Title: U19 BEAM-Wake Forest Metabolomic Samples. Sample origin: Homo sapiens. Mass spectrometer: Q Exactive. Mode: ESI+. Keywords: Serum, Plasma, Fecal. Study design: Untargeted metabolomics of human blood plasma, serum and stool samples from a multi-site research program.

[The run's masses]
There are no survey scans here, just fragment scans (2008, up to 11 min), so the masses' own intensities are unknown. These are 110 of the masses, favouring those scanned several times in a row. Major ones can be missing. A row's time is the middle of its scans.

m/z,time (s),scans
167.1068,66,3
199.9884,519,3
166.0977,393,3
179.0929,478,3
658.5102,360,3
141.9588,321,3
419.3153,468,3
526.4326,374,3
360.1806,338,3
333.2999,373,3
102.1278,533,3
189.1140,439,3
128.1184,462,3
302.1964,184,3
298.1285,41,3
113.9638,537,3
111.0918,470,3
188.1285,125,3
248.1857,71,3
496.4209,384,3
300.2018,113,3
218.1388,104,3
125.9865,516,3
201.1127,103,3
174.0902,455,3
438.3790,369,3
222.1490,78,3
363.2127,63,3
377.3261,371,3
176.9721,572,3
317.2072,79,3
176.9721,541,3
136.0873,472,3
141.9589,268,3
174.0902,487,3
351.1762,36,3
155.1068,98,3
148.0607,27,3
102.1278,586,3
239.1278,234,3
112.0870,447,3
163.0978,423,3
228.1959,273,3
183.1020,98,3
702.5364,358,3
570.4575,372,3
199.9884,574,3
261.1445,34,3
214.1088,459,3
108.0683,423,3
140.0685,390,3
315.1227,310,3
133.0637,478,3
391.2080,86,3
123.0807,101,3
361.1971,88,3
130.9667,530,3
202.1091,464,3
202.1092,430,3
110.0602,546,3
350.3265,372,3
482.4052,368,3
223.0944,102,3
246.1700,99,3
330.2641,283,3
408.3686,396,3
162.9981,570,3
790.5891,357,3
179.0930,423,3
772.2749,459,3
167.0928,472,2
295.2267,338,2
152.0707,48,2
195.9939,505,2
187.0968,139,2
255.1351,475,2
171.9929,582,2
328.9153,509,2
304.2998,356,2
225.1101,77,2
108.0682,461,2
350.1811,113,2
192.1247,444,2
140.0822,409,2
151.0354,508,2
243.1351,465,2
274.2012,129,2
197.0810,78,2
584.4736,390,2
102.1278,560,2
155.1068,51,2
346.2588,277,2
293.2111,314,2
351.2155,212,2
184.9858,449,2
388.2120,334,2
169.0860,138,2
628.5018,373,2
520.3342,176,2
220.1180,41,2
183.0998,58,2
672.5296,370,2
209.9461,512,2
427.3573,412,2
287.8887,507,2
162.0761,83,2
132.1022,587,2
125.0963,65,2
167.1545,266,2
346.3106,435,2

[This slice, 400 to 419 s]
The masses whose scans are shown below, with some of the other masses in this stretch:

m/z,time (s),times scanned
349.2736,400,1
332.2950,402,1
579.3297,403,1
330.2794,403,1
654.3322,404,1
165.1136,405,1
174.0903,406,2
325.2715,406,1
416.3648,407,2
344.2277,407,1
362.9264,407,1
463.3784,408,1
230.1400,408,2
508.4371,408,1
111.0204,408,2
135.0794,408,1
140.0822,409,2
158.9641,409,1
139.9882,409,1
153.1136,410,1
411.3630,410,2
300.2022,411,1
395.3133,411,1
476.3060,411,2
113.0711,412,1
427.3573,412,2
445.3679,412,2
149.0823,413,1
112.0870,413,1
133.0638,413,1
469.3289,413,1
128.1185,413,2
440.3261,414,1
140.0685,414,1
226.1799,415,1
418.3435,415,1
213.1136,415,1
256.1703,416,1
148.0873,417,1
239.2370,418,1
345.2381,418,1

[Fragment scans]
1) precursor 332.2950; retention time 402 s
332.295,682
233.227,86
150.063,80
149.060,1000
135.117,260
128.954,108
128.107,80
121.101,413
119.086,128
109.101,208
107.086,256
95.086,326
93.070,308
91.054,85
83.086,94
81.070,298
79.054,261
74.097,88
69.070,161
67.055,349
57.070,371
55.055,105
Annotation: Ion formula C22H38NO+; adduct and structure open. Confidence 0.95.
Annotated peaks: 55.055 = C4H7+; 57.070 = C4H9+; 67.055 = C5H7+; 69.070 = C5H9+; 74.097 = C4H12N+; 79.054 = C6H7+; 81.070 = C6H9+; 83.086 = C6H11+; 91.054 = C7H7+; 93.070 = C7H9+; 95.086 = C7H11+; 107.086 = C8H11+; 109.101 = C8H13+; 119.086 = C9H11+; 121.101 = C9H13+; 128.107 = C7H14NO+; 135.117 = C10H15+; 233.227 = C17H29+ (loss of C5H9NO); 332.295 = C22H38NO+ precursor

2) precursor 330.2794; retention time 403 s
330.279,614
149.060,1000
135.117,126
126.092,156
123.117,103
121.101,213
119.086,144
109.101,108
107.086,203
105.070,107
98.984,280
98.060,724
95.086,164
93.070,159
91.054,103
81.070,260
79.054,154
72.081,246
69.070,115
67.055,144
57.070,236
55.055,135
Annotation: Ion formula C22H36NO+; adduct and structure open. This scan alone may not settle the call. Confidence 0.98.
Annotated peaks: 55.055 = C4H7+; 57.070 = C4H9+; 67.055 = C5H7+; 69.070 = C5H9+; 72.081 = C4H10N+; 79.054 = C6H7+; 81.070 = C6H9+; 91.054 = C7H7+; 93.070 = C7H9+; 95.086 = C7H11+; 98.060 = C5H8NO+; 105.070 = C8H9+; 107.086 = C8H11+; 109.101 = C8H13+; 119.086 = C9H11+; 121.101 = C9H13+; 123.117 = C9H15+; 126.092 = C7H12NO+; 135.117 = C10H15+; 330.279 = C22H36NO+ precursor

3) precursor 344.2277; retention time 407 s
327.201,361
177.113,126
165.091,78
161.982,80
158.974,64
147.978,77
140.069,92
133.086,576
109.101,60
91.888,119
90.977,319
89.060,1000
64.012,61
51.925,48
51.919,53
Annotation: heptaethylene glycol, OCCOCCOCCOCCOCCOCCOCCO or a close isomer (C14H30O8, [M+NH4]+). Confidence 0.93. Likely class: Organooxygen compounds.
Structure candidates for C14H30O8 [M+NH4]+, most likely first: heptaethylene glycol, OCCOCCOCCOCCOCCOCCOCCO 0.45; not listed 0.55
Annotated peaks: 89.060 = C4H9O2+; 109.101 = C8H13+; 133.086 = C6H13O3+; 165.091 = C10H13O2+; 177.113 = C8H17O4+; 327.201 = C14H31O8+ (loss of NH3)

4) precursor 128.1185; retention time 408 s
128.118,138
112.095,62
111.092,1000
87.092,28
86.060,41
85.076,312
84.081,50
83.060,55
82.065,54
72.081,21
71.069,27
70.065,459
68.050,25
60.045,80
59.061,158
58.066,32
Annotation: Ion formula C6H14N3+; adduct and structure open. Confidence 1.00.
Structure candidates for C6H13N3 [M+H]+, most likely first: 2-(2-methyl-4,5-dihydroimidazol-1-yl)ethanamine, CC1=NCCN1CCN 0.10; not listed 0.90
Annotated peaks: 59.061 = C2H7N2+ (loss of C4H7N); 70.065 = C4H8N+ (loss of C2H6N2); 82.065 = C5H8N+ (loss of CH6N2); 83.060 = C4H7N2+ (loss of C2H7N); 84.081 = C5H10N+ (loss of CH4N2); 85.076 = C4H9N2+ (loss of C2H5N); 111.092 = C6H11N2+ (loss of NH3); 128.118 = C6H14N3+ precursor

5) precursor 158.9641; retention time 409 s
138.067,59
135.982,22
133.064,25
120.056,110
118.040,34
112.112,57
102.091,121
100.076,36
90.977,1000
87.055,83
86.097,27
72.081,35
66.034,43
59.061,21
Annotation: Likely salt cluster ion. This scan alone may not settle the call. Confidence 0.78.

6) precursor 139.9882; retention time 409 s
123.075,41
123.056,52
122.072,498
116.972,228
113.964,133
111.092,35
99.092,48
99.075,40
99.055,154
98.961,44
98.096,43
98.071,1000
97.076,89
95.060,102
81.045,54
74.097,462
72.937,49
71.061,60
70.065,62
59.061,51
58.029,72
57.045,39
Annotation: Likely inorganic or metal-containing ion. This scan alone may not settle the call. Confidence 0.77.

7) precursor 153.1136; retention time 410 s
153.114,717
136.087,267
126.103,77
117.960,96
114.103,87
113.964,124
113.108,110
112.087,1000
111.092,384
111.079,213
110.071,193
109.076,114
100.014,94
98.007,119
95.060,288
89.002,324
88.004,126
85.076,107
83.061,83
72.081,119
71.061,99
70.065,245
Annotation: Ion formula C7H13N4+; adduct and structure open. Confidence 1.00.
Annotated peaks: 70.065 = C4H8N+ (loss of C3H5N3); 71.061 = C3H7N2+ (loss of C4H6N2); 72.081 = C4H10N+ (loss of C3H3N3); 83.061 = C4H7N2+ (loss of C3H6N2); 85.076 = C4H9N2+ (loss of C3H4N2); 95.060 = C5H7N2+ (loss of C2H6N2); 109.076 = C6H9N2+ (loss of CH4N2); 110.071 = C5H8N3+ (loss of C2H5N); 111.092 = C6H11N2+ (loss of CH2N2); 112.087 = C5H10N3+ (loss of C2H3N); 113.108 = C6H13N2+ (loss of CN2); 114.103 = C5H12N3+ (loss of C2HN); 126.103 = C6H12N3+ (loss of HCN); 136.087 = C7H10N3+ (loss of NH3); 153.114 = C7H13N4+ precursor

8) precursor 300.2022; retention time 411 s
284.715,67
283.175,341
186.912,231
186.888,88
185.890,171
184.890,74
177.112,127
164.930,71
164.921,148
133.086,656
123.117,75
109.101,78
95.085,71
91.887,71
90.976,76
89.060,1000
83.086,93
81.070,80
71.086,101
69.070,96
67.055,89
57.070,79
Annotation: Likely Hexaethylene glycol, OCCOCCOCCOCCOCCOCCO (C12H26O7, [M+NH4]+). Confidence 0.75.
Structure candidates for C12H26O7 [M+NH4]+, most likely first: Hexaethylene glycol, OCCOCCOCCOCCOCCOCCO 0.75; not listed 0.25
Annotated peaks: 57.070 = C4H9+; 67.055 = C5H7+; 69.070 = C5H9+; 71.086 = C5H11+; 81.070 = C6H9+; 83.086 = C6H11+; 89.060 = C4H9O2+ (piece *CCOCCO); 95.085 = C7H11+; 109.101 = C8H13+; 123.117 = C9H15+; 133.086 = C6H13O3+ (piece *CCOCCOCCO); 283.175 = C12H27O7+ (loss of NH3)

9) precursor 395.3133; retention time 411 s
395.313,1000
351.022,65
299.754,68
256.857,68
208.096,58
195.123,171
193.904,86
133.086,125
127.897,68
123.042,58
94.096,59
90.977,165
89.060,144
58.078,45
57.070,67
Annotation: Best ion formula, uncertain: C22H44NaO4+.

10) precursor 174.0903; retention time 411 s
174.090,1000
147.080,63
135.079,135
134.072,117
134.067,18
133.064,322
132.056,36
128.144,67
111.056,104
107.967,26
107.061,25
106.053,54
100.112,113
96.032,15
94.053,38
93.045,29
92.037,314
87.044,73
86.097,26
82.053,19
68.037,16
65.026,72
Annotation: Losses from the precursor: HCN to 147.080. Low-mass fragments fit 134.072 C7H8N3+, 132.056 C7H6N3+, 107.061 C6H7N2+, 100.112 C6H14N+, 86.097 C5H12N+.

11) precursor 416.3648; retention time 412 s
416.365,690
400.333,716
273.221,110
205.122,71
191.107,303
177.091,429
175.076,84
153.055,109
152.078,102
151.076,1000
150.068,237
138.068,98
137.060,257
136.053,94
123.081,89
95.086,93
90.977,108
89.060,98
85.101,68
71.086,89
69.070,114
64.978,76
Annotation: Low-mass fragments fit 153.055 C8H9O3+, 151.076 C9H11O2+, 137.060 C8H9O2+, 123.081 C8H11O+, 95.086 C7H11+, 89.060 C4H9O2+, 85.101 C6H13+, 71.086 C5H11+, 69.070 C5H9+.

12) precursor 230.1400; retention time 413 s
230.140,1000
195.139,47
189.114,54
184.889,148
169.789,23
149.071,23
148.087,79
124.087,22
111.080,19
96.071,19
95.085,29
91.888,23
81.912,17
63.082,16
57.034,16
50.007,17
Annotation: Ion formula C12H16N5+; adduct and structure open. This scan alone may not settle the call.

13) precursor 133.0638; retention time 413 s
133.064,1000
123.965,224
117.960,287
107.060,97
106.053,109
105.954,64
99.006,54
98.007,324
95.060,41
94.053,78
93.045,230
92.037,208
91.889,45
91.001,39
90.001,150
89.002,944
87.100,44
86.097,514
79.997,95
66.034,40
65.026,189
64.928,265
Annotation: Losses from the precursor: HCN to 106.053. Low-mass fragments fit 93.045 C5H5N2+, 86.097 C5H12N+. Commonly read as 86.097 (leucine or isoleucine immonium), though other structures fit.

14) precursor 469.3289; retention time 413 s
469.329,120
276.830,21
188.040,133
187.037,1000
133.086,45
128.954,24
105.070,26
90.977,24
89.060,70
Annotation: Best ion formula, uncertain: C28H46NaO4+. The call may need more than this one scan. Confidence 0.55.
Annotated peaks: 187.037 = C9H8NaO3+; 469.329 = C28H46NaO4+ precursor

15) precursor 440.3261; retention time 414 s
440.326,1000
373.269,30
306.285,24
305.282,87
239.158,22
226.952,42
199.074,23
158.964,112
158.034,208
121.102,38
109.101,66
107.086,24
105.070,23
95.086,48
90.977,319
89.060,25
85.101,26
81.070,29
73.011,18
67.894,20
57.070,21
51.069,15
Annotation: Low-mass fragments fit 121.102 C9H13+, 109.101 C8H13+, 107.086 C8H11+, 105.070 C8H9+, 95.086 C7H11+, 89.060 C4H9O2+, 85.101 C6H13+, 81.070 C6H9+, 57.070 C4H9+.

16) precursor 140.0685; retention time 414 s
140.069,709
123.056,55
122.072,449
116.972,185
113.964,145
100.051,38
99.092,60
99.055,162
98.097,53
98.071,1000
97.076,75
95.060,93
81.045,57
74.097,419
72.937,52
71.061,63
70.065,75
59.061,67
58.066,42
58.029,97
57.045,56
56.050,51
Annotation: Low-mass fragments fit 99.055 C4H7N2O+, 98.071 C4H8N3+, 95.060 C5H7N2+, 81.045 C4H5N2+, 71.061 C3H7N2+, 70.065 C4H8N+, 59.061 C2H7N2+, 58.029 C2H4NO+, 56.050 C3H6N+.

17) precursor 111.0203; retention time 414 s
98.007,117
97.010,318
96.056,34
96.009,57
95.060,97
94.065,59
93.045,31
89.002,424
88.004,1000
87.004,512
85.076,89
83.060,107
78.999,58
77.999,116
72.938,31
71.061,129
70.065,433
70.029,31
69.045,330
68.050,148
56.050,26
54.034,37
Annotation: Not annotated.

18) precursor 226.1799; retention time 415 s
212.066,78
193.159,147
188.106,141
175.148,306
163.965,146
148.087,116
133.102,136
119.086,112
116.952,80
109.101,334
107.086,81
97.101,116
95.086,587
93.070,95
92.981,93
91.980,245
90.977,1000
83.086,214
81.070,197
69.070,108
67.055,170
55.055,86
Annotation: Best ion formula, uncertain: C13H24NO2+.

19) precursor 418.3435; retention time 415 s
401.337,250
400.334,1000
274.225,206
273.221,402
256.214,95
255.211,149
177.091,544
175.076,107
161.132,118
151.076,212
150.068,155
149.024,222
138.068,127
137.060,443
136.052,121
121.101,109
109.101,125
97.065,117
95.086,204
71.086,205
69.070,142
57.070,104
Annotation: Losses from the precursor: H2O to 400.334. Low-mass fragments fit 161.132 C12H17+, 137.060 C8H9O2+, 121.101 C9H13+, 109.101 C8H13+, 97.065 C6H9O+, 95.086 C7H11+, 71.086 C5H11+, 69.070 C5H9+, 57.070 C4H9+. Tentative formulas, best first: C25H44N3O2+, score 0.33.

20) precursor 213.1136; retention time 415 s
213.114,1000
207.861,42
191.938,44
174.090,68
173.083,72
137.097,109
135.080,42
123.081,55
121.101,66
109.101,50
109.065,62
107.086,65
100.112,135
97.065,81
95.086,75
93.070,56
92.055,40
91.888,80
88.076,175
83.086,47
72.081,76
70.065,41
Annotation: Best ion formula, uncertain: C12H13N4+. Another ion of the same compound would help confirm this.

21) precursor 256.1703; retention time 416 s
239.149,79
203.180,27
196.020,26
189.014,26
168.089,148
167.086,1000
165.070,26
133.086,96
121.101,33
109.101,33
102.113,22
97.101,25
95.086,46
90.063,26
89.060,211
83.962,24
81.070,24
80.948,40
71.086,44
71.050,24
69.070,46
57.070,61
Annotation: Low-mass fragments fit 57.070 C4H9+. Tentative formulas, best first: C17H22NO+, score 0.35.

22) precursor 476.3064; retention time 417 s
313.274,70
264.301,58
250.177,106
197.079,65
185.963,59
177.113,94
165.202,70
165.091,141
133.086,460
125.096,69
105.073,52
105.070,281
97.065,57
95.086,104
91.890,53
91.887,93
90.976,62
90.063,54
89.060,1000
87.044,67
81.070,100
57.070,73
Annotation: Likely decaethylene glycol, OCCOCCOCCOCCOCCOCCOCCOCCOCCOCCO (C20H42O11, [M+NH4]+). Confidence 0.78.
Structure candidates for C20H42O11 [M+NH4]+, most likely first: decaethylene glycol, OCCOCCOCCOCCOCCOCCOCCOCCOCCOCCO 0.78; not listed 0.22
Annotated peaks: 57.070 = C4H9+; 81.070 = C6H9+; 87.044 = C4H7O2+; 89.060 = C4H9O2+ (piece *CCOCCO); 95.086 = C7H11+; 97.065 = C6H9O+; 105.070 = C8H9+; 125.096 = C8H13O+; 133.086 = C6H13O3+ (piece *CCOCCOCCO); 165.091 = C10H13O2+; 177.113 = C8H17O4+ (piece *CCOCCOCCOCCO); 313.274 = C19H37O3+

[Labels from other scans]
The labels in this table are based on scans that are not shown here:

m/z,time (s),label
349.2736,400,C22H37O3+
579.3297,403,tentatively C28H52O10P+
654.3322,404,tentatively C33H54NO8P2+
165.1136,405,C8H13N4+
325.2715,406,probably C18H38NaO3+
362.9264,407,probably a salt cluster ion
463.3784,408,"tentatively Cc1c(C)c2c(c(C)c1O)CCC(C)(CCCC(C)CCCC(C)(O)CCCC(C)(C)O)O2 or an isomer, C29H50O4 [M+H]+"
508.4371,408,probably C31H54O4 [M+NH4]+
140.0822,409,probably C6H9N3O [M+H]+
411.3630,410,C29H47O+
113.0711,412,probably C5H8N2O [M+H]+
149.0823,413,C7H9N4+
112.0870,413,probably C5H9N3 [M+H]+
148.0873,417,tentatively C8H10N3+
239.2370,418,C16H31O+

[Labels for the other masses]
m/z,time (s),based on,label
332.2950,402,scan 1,C22H38NO+
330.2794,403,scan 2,probably C22H36NO+
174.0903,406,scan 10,unlabelled
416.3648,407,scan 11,unlabelled
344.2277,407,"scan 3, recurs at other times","heptaethylene glycol or an isomer, C14H30O8 [M+NH4]+, usually a lab contaminant (perhaps background, or a peak's tail)"
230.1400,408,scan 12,probably C12H16N5+
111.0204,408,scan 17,unlabelled
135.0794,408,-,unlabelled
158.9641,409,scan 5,probably a salt cluster ion
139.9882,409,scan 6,probably an inorganic or metal-containing ion
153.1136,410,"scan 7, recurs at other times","C7H13N4+ (perhaps background, or a peak's tail)"
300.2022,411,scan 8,"likely Hexaethylene glycol, C12H26O7 [M+NH4]+, usually a lab contaminant"
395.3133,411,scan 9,tentatively C22H44NaO4+
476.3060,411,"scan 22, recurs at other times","likely decaethylene glycol, C20H42O11 [M+NH4]+, usually a lab contaminant (perhaps background, or a peak's tail)"
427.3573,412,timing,probably [M+H-2H2O]+ of the molecule that gives 463.3784 (C29H50O4)
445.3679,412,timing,probably [M+H-H2O]+ of the molecule that gives 463.3784 (C29H50O4)
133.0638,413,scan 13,unlabelled
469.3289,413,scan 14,tentatively C28H46NaO4+
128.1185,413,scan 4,C6H14N3+
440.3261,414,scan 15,unlabelled
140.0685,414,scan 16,unlabelled
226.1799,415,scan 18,tentatively C13H24NO2+
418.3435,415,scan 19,unlabelled
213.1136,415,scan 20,tentatively C12H13N4+
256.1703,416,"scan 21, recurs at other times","unlabelled (perhaps background, or a peak's tail)"
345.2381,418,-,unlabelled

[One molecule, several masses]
- At 408 s, 3 masses probably come from one molecule, tentatively Cc1c(C)c2c(c(C)c1O)CCC(C)(CCCC(C)CCCC(C)(O)CCCC(C)(C)O)O2 or an isomer (C29H50O4): 463.3784 [M+H]+, 445.3679 [M+H-H2O]+ and 427.3573 [M+H-2H2O]+.